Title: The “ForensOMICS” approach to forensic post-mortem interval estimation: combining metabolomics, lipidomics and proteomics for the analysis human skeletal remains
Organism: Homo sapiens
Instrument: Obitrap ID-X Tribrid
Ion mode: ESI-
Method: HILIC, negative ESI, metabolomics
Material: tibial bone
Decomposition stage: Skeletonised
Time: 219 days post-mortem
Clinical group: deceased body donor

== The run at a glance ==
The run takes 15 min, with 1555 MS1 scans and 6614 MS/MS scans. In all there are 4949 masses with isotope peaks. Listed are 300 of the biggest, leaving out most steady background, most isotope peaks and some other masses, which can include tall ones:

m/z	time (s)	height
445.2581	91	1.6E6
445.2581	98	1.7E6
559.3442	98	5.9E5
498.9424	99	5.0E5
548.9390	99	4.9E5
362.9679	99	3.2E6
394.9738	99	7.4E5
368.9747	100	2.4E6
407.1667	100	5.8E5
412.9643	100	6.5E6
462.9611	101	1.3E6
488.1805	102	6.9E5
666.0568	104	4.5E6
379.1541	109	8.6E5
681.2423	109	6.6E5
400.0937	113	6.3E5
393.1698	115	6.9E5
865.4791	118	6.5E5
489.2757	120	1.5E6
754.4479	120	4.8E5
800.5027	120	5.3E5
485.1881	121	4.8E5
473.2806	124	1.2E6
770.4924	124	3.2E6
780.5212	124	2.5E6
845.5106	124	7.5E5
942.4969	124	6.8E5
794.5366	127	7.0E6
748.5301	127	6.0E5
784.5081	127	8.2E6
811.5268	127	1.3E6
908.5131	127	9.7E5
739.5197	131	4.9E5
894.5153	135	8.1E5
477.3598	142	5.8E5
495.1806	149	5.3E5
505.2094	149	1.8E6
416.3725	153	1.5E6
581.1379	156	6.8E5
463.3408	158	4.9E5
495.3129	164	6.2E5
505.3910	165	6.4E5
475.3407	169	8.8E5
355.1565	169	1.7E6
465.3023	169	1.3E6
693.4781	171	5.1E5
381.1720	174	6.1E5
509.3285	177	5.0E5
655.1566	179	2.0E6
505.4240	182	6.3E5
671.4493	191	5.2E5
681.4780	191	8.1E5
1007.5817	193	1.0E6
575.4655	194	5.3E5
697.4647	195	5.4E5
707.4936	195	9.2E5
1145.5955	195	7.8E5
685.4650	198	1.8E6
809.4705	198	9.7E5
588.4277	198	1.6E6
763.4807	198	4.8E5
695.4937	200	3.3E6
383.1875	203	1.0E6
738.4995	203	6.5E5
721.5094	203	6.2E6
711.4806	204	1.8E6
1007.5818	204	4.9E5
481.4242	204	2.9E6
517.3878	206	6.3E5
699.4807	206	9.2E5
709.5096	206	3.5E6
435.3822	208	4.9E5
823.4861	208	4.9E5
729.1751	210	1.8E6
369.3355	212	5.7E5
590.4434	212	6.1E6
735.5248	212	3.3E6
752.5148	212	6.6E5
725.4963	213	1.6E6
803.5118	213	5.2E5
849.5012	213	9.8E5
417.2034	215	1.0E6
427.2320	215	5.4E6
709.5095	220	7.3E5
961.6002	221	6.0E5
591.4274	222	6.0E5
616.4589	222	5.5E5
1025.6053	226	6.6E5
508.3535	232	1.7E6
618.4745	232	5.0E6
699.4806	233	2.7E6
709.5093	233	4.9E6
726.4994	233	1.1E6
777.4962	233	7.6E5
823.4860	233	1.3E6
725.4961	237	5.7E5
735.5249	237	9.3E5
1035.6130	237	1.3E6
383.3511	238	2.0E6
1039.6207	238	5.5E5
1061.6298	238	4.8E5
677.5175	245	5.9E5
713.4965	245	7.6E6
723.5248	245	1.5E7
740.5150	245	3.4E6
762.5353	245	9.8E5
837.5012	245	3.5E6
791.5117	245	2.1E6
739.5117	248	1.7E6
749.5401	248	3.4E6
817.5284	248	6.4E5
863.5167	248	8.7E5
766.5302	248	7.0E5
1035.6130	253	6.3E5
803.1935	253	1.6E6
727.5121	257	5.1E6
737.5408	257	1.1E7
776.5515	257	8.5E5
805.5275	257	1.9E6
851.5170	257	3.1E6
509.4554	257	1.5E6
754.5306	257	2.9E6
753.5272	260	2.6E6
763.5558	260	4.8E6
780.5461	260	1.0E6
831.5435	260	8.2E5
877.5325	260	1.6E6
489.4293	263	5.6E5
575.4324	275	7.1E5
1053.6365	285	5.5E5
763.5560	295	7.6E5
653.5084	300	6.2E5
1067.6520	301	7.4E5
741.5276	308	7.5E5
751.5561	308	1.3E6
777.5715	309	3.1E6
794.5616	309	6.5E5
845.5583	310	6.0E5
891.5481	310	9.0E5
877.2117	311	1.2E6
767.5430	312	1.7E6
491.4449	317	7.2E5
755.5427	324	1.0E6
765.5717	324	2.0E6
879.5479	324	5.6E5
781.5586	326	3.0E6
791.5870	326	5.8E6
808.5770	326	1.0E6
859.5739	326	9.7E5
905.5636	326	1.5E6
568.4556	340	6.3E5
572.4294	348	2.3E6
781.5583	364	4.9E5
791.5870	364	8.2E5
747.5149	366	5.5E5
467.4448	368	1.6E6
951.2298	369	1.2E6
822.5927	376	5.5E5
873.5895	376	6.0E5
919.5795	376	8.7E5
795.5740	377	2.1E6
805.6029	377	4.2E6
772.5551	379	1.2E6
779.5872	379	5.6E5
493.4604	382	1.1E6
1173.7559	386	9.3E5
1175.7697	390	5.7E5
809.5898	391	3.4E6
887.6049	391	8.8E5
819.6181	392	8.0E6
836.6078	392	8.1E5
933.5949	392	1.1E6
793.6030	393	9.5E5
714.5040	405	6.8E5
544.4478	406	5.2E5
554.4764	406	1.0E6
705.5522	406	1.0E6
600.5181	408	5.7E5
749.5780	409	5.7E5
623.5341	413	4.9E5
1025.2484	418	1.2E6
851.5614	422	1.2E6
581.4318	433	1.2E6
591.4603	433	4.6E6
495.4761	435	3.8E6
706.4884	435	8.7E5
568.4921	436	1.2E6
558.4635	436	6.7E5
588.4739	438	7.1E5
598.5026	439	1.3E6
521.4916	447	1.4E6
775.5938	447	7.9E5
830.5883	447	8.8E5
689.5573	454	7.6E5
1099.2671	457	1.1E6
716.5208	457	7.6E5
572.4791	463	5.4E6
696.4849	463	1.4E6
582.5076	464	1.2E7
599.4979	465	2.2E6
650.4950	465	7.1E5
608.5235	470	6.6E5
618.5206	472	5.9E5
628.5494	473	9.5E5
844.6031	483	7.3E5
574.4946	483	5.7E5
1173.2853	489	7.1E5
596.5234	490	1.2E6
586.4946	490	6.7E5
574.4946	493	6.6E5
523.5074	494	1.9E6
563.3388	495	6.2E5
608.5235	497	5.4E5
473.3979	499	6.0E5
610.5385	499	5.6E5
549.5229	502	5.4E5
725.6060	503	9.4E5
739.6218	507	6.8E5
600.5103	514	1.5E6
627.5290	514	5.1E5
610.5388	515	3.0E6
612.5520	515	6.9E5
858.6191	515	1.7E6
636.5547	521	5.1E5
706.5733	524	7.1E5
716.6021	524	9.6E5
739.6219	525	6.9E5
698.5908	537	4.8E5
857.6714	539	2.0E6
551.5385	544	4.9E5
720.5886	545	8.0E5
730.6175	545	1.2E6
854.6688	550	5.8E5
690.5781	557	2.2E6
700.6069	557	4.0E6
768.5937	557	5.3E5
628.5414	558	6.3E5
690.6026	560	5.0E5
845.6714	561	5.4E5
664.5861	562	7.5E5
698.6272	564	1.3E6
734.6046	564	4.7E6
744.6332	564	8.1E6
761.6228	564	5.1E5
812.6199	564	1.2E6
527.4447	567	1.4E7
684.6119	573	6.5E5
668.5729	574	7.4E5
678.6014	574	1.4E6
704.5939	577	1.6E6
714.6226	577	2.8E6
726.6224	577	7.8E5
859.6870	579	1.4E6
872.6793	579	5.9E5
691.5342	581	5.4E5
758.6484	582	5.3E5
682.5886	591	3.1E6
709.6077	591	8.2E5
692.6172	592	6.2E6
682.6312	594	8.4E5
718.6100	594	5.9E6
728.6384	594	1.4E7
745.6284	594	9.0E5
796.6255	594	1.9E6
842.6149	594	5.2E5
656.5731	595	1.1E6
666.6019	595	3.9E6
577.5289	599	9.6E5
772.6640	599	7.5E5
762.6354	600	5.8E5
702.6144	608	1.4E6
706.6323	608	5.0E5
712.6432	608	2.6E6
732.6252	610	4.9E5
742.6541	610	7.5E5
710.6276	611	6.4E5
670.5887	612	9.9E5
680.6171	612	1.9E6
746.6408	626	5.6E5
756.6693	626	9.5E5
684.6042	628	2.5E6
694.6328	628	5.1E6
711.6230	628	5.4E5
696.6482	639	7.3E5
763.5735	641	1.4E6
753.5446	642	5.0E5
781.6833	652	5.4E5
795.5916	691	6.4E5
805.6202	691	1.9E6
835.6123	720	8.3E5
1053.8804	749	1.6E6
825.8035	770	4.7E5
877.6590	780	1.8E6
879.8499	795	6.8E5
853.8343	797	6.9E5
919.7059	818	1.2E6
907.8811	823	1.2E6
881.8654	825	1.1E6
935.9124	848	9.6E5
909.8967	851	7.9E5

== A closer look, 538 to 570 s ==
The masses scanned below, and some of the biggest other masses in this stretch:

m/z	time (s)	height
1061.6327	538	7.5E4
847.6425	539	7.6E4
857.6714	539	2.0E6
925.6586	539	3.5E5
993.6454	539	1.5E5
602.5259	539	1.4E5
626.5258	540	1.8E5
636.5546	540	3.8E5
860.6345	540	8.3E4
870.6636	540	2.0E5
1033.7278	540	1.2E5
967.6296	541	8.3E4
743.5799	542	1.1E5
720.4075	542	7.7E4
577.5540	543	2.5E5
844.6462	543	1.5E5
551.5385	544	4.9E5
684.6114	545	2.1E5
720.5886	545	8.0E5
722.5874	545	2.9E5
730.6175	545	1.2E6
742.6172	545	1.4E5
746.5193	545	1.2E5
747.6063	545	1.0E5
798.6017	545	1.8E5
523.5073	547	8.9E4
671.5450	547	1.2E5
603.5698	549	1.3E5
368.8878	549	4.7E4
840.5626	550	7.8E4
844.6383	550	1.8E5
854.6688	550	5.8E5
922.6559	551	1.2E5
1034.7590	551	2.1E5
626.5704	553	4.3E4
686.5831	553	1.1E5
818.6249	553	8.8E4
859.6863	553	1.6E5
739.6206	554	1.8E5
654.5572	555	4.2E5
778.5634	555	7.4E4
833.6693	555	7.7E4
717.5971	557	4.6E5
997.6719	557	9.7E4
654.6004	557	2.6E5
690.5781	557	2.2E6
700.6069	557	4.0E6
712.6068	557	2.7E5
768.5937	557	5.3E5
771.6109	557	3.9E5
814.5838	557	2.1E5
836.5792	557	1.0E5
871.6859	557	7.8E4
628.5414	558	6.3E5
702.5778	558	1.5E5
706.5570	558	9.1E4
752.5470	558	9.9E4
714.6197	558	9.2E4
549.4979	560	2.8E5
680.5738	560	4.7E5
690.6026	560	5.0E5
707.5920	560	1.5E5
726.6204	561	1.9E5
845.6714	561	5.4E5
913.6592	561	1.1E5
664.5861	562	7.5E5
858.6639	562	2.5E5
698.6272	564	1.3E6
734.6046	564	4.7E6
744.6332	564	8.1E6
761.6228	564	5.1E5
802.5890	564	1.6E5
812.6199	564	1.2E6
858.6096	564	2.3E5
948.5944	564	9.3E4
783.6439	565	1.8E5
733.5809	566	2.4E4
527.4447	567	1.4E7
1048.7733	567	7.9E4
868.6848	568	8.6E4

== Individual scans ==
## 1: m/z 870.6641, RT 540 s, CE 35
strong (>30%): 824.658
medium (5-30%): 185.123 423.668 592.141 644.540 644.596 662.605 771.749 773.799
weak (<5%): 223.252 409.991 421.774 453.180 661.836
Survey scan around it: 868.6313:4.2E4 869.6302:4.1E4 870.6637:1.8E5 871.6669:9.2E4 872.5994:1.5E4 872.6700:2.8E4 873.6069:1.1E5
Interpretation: Tentative composition C49H92NO11-.
Fragment ions: 644.540 = C37H74NO7-; 644.596 = C42H78NO3-; 662.605 = C42H80NO4-; 824.658 = C48H90NO9- loss of CH2O2

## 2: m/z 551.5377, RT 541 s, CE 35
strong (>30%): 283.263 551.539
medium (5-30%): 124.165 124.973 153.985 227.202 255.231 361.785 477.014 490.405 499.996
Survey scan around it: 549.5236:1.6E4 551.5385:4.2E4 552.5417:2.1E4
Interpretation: Ranked ion formulas (unconfirmed): C36H71O3-, score 0.55. The first would be C36H72O3 as [M-H]-. If C36H71O3-: assigned product ions: 283.263 C18H35O2-, 255.231 C16H31O2-, 227.202 C14H27O2-. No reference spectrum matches.

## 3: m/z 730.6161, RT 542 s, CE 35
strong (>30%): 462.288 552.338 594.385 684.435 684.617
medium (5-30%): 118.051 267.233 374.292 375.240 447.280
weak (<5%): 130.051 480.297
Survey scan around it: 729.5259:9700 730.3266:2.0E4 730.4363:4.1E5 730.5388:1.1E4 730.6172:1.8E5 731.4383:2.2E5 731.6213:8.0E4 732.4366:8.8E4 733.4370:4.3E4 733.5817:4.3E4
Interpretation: Tentative composition C42H84NO8-. Another ion of the same compound would help confirm this. Some main peaks are unassigned, so the spectrum may be mixed. The spectrum may be mixed.

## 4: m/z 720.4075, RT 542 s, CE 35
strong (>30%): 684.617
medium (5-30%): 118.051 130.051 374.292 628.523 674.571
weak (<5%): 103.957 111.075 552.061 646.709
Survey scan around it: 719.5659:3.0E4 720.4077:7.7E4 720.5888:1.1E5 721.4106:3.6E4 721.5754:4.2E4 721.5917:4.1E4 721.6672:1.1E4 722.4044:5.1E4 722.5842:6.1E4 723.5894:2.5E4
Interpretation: No formula scored well. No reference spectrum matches. The spectrum may be mixed.

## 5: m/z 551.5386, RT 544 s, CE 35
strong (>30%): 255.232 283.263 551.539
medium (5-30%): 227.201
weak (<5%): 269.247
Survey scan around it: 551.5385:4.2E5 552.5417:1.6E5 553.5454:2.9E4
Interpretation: Likely formula C36H72O3 ([M-H]-, ion C36H71O3-).
Fragment ions: 227.201 = C14H27O2-; 255.232 = C16H31O2-; 269.247 = C17H33O2-; 283.263 = C18H35O2-; 551.539 = C36H71O3- (precursor)

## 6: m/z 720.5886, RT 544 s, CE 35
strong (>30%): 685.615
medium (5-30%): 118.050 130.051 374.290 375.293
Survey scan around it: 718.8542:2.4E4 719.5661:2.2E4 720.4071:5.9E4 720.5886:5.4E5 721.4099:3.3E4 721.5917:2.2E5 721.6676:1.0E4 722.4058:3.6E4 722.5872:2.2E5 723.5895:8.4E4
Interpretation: Appears at about the same time as scan 3, and the two masses fit one molecule, C41H83NO6, as [M+HCOO]- there and [M+Cl]- here. The ion is then C41H83ClNO6-.
Fragment ions: 118.050 = C4H8NO3-; 130.051 = C5H8NO3-; 374.290 = C20H40NO5-

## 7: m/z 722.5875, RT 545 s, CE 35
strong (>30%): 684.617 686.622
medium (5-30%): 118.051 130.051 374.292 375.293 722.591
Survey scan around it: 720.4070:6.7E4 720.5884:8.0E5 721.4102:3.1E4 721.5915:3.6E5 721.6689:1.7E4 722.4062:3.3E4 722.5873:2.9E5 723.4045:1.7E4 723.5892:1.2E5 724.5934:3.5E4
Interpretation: Composition C41H81NNaO7-; not identified further. Another ion of the same compound would help confirm this. Some main peaks are unassigned, so the spectrum may be mixed.

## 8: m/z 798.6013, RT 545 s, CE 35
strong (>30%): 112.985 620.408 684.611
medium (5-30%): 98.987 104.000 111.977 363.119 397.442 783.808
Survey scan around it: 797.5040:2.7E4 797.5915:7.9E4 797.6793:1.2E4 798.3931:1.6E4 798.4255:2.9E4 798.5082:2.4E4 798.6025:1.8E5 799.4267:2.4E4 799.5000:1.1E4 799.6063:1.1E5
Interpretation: Elutes with scan 3, and the two masses fit one molecule, C41H83NO6, as [M+HCOO]- there and [M+HCOO+HCOONa]- here. From this scan alone: Tentative composition C43H83F3NO8-. Another ion of the same compound would help confirm this.
Fragment ions: 98.987 = C4FO2-; 112.985 = C2F3O2-; 397.442 = C27H57O-

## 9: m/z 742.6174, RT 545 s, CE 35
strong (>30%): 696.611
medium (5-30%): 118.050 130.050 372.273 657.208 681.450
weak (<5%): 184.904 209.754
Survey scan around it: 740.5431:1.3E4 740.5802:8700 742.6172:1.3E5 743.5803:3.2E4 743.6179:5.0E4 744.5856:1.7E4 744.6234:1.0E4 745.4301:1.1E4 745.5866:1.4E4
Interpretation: Composition C43H84NO8-; not identified further.
Fragment ions: 118.050 = C4H8NO3-; 130.050 = C5H8NO3-; 372.273 = C20H38NO5-; 696.611 = C42H82NO6- loss of CH2O2

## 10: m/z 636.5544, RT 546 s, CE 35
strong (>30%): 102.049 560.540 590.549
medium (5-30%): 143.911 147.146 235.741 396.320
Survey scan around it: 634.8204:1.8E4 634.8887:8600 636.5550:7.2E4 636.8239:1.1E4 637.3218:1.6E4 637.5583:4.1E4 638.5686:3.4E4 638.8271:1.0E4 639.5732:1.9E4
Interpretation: Tentative composition C39H74NO5-.
Fragment ions: 560.540 = C37H70NO2- loss of C2H4O3; 590.549 = C38H72NO3- loss of CH2O2

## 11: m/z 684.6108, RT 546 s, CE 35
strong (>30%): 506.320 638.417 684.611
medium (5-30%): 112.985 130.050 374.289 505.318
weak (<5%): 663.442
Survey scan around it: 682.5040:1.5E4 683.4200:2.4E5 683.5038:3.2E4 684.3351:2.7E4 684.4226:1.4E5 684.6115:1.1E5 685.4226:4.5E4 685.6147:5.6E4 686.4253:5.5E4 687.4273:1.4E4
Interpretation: Elutes with scan 3, and the two masses fit one molecule, C41H83NO6, as [M+HCOO]- there and [M-H]- here. So this ion is probably C41H82NO6-.

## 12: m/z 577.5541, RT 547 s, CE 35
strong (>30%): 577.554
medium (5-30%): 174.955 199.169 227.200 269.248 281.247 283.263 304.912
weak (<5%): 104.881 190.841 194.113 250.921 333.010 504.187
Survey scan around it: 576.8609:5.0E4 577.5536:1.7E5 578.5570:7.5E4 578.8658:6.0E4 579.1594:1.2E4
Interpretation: Ranked ion formulas (unconfirmed): C38H73O3-, score 0.68. The first would be C38H74O3 as [M-H]-. If C38H73O3-: fragments: 283.263 C18H35O2-, 281.247 C18H33O2-, 269.248 C17H33O2-, 227.200 C14H27O2-, 199.169 C12H23O2-. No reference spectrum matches.

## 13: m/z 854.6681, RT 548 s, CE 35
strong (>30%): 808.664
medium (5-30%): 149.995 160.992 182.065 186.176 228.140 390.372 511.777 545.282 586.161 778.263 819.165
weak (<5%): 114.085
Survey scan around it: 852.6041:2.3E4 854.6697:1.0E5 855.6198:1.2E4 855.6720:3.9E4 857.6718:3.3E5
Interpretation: Tentative composition C49H92NO10-. This scan alone may not settle the call.
Fragment ions: 182.065 = C5H12NO6-; 228.140 = C15H18NO-; 390.372 = C26H48NO-; 808.664 = C48H90NO8- loss of CH2O2

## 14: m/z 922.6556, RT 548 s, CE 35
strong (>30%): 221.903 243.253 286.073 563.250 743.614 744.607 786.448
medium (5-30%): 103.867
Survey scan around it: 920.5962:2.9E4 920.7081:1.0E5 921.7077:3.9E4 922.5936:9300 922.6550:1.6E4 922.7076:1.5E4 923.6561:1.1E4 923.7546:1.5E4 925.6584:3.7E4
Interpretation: Appears at about the same time as scan 13, and the two masses fit one molecule, C48H91NO8, as [M+HCOO]- there and [M+HCOO+HCOONa]- here. Without that clue: A weak lead: PE 46:5, C51H92NO8P, [M+HCOO]-. This scan alone may not settle the call. The spectrum may be mixed.
Fragment ions: 286.073 = C15H12NO5-

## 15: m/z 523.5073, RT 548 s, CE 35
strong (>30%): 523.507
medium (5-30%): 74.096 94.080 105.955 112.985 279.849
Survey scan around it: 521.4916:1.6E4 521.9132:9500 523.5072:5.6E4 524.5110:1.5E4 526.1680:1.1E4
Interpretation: Reads as inorganic or metal-containing ion.

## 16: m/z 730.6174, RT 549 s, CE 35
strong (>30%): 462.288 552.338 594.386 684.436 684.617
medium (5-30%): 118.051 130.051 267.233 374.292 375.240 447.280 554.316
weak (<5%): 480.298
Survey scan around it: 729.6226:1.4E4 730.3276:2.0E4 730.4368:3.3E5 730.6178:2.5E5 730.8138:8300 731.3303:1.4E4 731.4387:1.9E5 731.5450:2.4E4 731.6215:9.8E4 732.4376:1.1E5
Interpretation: Tentative composition C42H84NO8-. Another ion of the same compound would help confirm this. Some main peaks are unassigned, so the spectrum may be mixed. The spectrum may be mixed.

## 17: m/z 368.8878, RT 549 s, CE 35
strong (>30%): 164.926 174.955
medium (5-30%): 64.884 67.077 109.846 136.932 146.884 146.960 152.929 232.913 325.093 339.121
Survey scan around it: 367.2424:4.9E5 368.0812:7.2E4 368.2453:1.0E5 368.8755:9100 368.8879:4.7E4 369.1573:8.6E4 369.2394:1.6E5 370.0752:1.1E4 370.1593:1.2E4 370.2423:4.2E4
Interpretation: Reads as inorganic or metal-containing ion. The spectrum may be mixed.

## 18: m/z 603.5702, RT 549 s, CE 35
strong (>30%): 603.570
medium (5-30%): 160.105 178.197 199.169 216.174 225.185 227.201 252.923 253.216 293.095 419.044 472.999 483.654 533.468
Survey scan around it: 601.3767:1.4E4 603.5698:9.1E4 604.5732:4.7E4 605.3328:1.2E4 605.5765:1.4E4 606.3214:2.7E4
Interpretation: Ranked ion formulas (unconfirmed): C40H75O3-, score 0.78. The first would be C40H76O3 as [M-H]-. If C40H75O3-: peaks explained: 253.216 C16H29O2-, 227.201 C14H27O2-, 225.185 C14H25O2-, 199.169 C12H23O2-. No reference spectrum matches.

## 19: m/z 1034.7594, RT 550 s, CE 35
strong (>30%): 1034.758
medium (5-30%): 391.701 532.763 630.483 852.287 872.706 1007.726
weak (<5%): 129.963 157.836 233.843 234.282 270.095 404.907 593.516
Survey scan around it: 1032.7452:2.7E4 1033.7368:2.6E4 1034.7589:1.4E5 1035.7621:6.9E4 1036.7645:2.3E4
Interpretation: Losses from the precursor: C6H10O5 to 872.706. No formula scored well. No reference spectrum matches.

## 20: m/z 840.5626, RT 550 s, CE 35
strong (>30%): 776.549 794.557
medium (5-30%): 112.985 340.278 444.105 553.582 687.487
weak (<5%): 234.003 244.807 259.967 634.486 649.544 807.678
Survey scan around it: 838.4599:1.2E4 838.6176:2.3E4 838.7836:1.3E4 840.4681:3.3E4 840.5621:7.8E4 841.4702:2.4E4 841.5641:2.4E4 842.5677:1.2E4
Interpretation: Losses from the precursor: CH2O2 to 794.557, CH2O2 + H2O to 776.549. No formula scored well. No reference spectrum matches.

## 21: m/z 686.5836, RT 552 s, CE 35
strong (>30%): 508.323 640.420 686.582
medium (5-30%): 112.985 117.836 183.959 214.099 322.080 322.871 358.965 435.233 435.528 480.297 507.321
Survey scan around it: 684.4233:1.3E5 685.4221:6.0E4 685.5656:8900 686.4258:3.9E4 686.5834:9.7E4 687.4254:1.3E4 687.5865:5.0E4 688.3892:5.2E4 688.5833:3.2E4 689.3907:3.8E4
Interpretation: Tentative composition C41H81ClNO4-. Another ion of the same compound would help confirm this. Some main peaks are unassigned, so the spectrum may be mixed.

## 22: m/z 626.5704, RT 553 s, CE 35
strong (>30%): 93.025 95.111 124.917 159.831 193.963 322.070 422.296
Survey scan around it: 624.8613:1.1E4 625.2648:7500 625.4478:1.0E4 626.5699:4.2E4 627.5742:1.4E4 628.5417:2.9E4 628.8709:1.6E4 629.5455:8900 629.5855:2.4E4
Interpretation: Tentative composition C38H76NO5-. Some main peaks are unassigned, so the spectrum may be mixed.

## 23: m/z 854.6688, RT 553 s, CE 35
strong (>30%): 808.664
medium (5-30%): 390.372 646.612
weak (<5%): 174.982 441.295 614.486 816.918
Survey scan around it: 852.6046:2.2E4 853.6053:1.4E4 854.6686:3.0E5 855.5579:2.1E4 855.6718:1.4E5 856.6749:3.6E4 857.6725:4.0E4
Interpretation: Composition C49H92NO10-; not identified further.
Fragment ions: 390.372 = C26H48NO-; 646.612 = C42H80NO3-; 808.664 = C48H90NO8- loss of CH2O2

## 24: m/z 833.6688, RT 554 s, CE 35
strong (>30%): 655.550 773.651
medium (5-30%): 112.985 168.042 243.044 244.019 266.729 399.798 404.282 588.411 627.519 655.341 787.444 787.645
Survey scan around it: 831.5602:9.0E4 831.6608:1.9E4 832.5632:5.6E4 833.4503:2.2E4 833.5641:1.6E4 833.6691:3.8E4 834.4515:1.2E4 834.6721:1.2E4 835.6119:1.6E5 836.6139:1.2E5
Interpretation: Lipid SM 40:0;O2 (C45H93N2O6P, [M+HCOO]-); chains and positions are not fixed. The spectrum may be mixed.

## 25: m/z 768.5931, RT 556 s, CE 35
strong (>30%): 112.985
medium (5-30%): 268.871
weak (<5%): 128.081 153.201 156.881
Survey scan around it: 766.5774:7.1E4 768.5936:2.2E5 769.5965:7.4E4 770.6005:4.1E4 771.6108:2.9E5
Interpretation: Composition C42H83NNaO9-; not identified further. Another ion of the same compound would help confirm this.
Fragment ions: 112.985 = C2H2NaO4-

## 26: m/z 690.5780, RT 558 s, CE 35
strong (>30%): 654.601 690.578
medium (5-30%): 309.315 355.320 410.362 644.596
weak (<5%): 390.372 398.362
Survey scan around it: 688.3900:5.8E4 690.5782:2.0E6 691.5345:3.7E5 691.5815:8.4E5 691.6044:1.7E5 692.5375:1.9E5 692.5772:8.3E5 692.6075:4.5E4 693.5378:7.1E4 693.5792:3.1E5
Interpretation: Likely formula C40H81NO5 ([M+Cl]-, ion C40H81ClNO5-). Class: Sphingolipids.
Fragment ions: 309.315 = C21H41O-; 355.320 = C22H43O3-; 398.362 = C24H48NO3-; 654.601 = C40H80NO5- loss of HCl; 690.578 = C40H81ClNO5- (precursor)

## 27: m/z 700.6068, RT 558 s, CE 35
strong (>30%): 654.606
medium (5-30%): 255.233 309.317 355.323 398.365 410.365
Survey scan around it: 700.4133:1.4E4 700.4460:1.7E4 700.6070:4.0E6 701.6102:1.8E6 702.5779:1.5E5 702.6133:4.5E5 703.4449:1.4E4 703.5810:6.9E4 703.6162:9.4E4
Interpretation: Comes out with scan 26, and the two masses fit one molecule, C40H81NO5, as [M+Cl]- there and [M+HCOO]- here. So this ion is probably C41H82NO7-.
Fragment ions: 255.233 = C16H31O2-; 309.317 = C21H41O-; 355.323 = C22H43O3-; 398.365 = C24H48NO3-; 410.365 = C25H48NO3-; 654.606 = C40H80NO5- loss of CH2O2

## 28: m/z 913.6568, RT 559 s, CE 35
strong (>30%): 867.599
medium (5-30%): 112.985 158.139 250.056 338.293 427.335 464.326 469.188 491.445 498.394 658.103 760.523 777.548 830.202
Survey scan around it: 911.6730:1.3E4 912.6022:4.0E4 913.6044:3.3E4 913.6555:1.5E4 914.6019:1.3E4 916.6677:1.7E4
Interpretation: Tentative composition C48H95N2NaO10P-. Another ion of the same compound would help confirm this. The spectrum may be mixed.
Fragment ions: 112.985 = C2H2NaO4-; 867.599 = C47H89NaO10P- loss of CH6N2

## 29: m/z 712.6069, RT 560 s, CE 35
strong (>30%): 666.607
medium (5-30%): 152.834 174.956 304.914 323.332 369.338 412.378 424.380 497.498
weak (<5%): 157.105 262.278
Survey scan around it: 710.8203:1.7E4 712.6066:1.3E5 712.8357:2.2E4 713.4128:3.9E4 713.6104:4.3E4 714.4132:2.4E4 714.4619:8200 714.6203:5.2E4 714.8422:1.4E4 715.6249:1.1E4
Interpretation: A weak lead: Cer 41:1;O4, C41H81NO5, [M+HCOO]-.
Fragment ions: 323.332 = C22H43O-; 369.338 = C23H45O3-; 412.378 = C25H50NO3-; 424.380 = C26H50NO3-; 666.607 = C41H80NO5- loss of CH2O2

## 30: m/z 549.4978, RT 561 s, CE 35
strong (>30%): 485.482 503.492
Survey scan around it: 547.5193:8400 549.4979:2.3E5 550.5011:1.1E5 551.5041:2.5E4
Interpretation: Losses from the precursor: CH2O2 to 503.492, CH2O2 + H2O to 485.482. Ranked ion formulas (unconfirmed): C34H65N2O3-, score 0.63. If C34H65N2O3-: assigned ions: 503.492 C33H63N2O-, 485.482 C33H61N2-. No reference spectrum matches.

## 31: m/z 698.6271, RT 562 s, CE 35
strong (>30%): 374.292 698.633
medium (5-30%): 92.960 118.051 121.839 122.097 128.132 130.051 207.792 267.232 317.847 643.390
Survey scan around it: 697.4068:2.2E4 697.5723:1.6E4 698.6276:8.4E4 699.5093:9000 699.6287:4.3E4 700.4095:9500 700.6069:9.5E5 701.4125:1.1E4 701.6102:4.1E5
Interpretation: Probably Cer 42:0;O5, C42H85NO6, as [M-H]-. Another ion of the same compound would help confirm this.
Fragment ions: 118.051 = C4H8NO3-; 122.097 = C8H12N-; 130.051 = C5H8NO3-; 267.232 = C17H31O2-; 374.292 = C20H40NO5-; 698.633 = C42H84NO6- (precursor)

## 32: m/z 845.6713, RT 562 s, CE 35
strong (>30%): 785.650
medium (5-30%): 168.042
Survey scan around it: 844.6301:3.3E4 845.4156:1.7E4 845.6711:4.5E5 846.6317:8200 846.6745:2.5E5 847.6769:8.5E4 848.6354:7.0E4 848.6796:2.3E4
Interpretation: Lipid SM 41:1;O2 (C46H93N2O6P, [M+HCOO]-); chains and positions are not fixed.
Fragment ions: 168.042 = C4H11NO4P-; 785.650 = C45H90N2O6P- loss of C2H4O2

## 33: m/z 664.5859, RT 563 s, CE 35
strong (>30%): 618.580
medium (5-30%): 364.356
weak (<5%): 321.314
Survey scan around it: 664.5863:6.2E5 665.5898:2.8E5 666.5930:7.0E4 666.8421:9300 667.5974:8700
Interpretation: Composition C41H78NO5-; not identified further.
Fragment ions: 321.314 = C22H41O-; 364.356 = C24H46NO-; 618.580 = C40H76NO3- loss of CH2O2

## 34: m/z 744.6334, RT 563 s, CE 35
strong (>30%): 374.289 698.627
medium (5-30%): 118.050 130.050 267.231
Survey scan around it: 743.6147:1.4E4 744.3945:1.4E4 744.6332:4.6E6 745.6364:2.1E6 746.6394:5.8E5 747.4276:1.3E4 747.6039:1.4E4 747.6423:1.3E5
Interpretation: Elutes with scan 31, and together they fit one molecule, C42H85NO6, as [M-H]- there and [M+HCOO]- here. The ion is then C43H86NO8-.
Fragment ions: 118.050 = C4H8NO3-; 130.050 = C5H8NO3-; 267.231 = C17H31O2-; 374.289 = C20H40NO5-; 698.627 = C42H84NO6- loss of CH2O2

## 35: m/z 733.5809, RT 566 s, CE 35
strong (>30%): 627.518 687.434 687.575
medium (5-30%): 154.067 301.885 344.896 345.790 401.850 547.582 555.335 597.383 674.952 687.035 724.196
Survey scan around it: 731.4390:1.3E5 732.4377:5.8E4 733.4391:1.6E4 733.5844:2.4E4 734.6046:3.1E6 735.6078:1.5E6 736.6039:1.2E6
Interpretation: Losses from the precursor: CH2O2 to 687.575. No formula scored well. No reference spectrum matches.

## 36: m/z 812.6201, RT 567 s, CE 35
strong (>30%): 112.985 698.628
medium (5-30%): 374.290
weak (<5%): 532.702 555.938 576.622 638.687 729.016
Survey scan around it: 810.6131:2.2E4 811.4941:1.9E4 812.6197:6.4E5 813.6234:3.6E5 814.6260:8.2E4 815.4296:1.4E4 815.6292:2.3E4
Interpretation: Elutes with scan 31, and the two masses fit one molecule, C42H85NO6, as [M-H]- there and [M+CF3COO]- here. From this scan alone: Composition C44H87NNaO10-; not identified further. Another ion of the same compound would help confirm this.
Fragment ions: 112.985 = C2H2NaO4-; 374.290 = C20H40NO5-; 698.628 = C42H84NO6- loss of C2H3NaO4

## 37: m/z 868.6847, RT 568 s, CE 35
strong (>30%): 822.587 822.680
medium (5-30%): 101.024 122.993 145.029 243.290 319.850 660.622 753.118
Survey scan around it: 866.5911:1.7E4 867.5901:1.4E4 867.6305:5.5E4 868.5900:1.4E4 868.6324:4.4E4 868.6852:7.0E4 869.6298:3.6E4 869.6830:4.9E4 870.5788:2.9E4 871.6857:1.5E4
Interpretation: Composition C50H94NO10-; not identified further.
Fragment ions: 101.024 = C4H5O3-; 145.029 = C9H5O2-; 822.680 = C49H92NO8- loss of CH2O2

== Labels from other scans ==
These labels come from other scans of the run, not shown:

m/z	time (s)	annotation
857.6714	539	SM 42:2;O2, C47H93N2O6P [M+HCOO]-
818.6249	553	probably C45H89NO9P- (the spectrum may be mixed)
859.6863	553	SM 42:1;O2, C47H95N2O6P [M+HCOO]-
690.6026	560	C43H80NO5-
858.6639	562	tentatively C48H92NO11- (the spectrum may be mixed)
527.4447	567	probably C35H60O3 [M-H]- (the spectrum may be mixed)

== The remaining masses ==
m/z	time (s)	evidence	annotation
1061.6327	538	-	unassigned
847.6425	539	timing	probably [M+Cl]- of the molecule that gives 857.6714 (SM 42:2;O2)
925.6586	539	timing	probably [M+HCOO+HCOONa]- of the molecule that gives 857.6714 (SM 42:2;O2)
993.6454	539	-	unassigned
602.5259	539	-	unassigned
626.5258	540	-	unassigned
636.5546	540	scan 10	tentatively C39H74NO5-
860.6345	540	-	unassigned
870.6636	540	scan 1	tentatively C49H92NO11-
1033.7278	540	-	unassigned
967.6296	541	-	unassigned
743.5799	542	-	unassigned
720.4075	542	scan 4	unassigned
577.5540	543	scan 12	unassigned
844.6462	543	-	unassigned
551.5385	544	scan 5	probably C36H72O3 [M-H]-
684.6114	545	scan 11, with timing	probably [M-H]- of the molecule that gives 730.6175 (tentatively C41H83NO6)
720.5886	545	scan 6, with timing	probably [M+Cl]- of the molecule that gives 730.6175 (tentatively C41H83NO6)
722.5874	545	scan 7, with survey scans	probably an isotope peak of 720.5886, and not the ion that its scan alone suggests
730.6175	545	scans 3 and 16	tentatively C42H84NO8- (the spectrum may be mixed), which with 684.6114, 720.5886 and 747.6063 fits [M+HCOO]- of C41H83NO6
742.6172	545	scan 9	C43H84NO8-
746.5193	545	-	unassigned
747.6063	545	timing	probably [M+NO3]- of the molecule that gives 730.6175 (tentatively C41H83NO6)
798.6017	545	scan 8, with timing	tentatively C43H83F3NO8-, though it may just be [M+HCOO+HCOONa]- of the molecule that gives 730.6175 (tentatively C41H83NO6)
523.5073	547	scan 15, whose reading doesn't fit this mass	unassigned
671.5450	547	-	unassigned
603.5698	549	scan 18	unassigned
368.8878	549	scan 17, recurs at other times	probably an inorganic or metal-containing ion (perhaps background, or a peak's tail)
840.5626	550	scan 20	unassigned
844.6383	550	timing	probably [M+Cl]- of the molecule that gives 854.6688 (tentatively C48H91NO8)
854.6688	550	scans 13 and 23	tentatively C49H92NO10-, which with 844.6383 fits [M+HCOO]- of C48H91NO8
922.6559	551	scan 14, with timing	tentatively PE 46:5, C51H92NO8P [M+HCOO]- (the spectrum may be mixed), though it may just be [M+HCOO+HCOONa]- of the molecule that gives 854.6688 (tentatively C48H91NO8)
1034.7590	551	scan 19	unassigned
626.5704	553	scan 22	tentatively C38H76NO5- (the spectrum may be mixed)
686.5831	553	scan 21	tentatively C41H81ClNO4- (the spectrum may be mixed)
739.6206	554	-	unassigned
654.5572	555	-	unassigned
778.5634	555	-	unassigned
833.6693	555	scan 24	likely SM 40:0;O2, C45H93N2O6P [M+HCOO]- (the spectrum may be mixed)
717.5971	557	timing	probably [M+NO3]- of the molecule that gives 700.6069 (C40H81NO5)
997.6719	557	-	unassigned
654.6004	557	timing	probably [M-H]- of the molecule that gives 700.6069 (C40H81NO5)
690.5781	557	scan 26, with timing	probably [M+Cl]- of the molecule that gives 700.6069 (C40H81NO5)
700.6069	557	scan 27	probably C40H81NO5 [M+HCOO]-
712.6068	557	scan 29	tentatively Cer 41:1;O4, C41H81NO5 [M+HCOO]-
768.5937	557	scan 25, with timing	probably [M+HCOO+HCOONa]- of the molecule that gives 700.6069 (C40H81NO5)
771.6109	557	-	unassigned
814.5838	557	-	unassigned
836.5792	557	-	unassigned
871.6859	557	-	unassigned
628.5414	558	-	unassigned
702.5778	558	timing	probably [M+Cl]- of the molecule that gives 712.6068 (tentatively Cer 41:1;O4)
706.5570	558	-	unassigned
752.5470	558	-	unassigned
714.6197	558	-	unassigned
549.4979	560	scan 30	unassigned
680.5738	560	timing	probably [M+Cl]- of the molecule that gives 690.6026 (C42H79NO3)
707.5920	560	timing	probably [M+NO3]- of the molecule that gives 690.6026 (C42H79NO3)
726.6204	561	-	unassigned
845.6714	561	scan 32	SM 41:1;O2, C46H93N2O6P [M+HCOO]-
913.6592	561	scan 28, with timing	probably [M+HCOO+HCOONa]- of the molecule that gives 845.6714 (SM 41:1;O2)
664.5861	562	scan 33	C41H78NO5-
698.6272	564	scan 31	likely Cer 42:0;O5, C42H85NO6 [M-H]-
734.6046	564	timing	probably [M+Cl]- of the molecule that gives 698.6272 (likely Cer 42:0;O5)
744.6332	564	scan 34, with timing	probably [M+HCOO]- of the molecule that gives 698.6272 (likely Cer 42:0;O5)
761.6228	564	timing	probably [M+NO3]- of the molecule that gives 698.6272 (likely Cer 42:0;O5)
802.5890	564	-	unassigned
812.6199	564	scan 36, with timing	probably C44H87NNaO10-, though it may just be [M+CF3COO]- of the molecule that gives 698.6272 (likely Cer 42:0;O5)
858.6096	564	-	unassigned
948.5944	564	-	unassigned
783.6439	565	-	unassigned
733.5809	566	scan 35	unassigned
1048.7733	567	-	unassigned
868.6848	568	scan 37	C50H94NO10-

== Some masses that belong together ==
- At 539 s, 3 masses probably come from one molecule, SM 42:2;O2 (C47H93N2O6P): 857.6714 [M+HCOO]-, 847.6425 [M+Cl]- and 925.6586 [M+HCOO+HCOONa]-.
- At 545 s, 4 masses probably come from one molecule, C41H83NO6: 730.6175 [M+HCOO]-, 684.6114 [M-H]-, 720.5886 [M+Cl]- and 747.6063 [M+NO3]-.
- At 550 s, 2 masses probably come from one molecule, C48H91NO8: 854.6688 [M+HCOO]- and 844.6383 [M+Cl]-.
- At 557 s, 2 masses probably come from one molecule, tentatively Cer 41:1;O4 (C41H81NO5): 712.6068 [M+HCOO]- and 702.5778 [M+Cl]-.
- At 557 s, 5 masses probably come from one molecule, C40H81NO5: 700.6069 [M+HCOO]-, 654.6004 [M-H]-, 690.5781 [M+Cl]-, 717.5971 [M+NO3]- and 768.5937 [M+HCOO+HCOONa]-.
- At 560 s, 3 masses probably come from one molecule, C42H79NO3: 690.6026 [M+HCOO]-, 680.5738 [M+Cl]- and 707.5920 [M+NO3]-.
- At 561 s, 2 masses probably come from one molecule, SM 41:1;O2 (C46H93N2O6P): 845.6714 [M+HCOO]- and 913.6592 [M+HCOO+HCOONa]-.
- At 564 s, 4 masses probably come from one molecule, likely Cer 42:0;O5 (C42H85NO6): 698.6272 [M-H]-, 744.6332 [M+HCOO]-, 734.6046 [M+Cl]- and 761.6228 [M+NO3]-.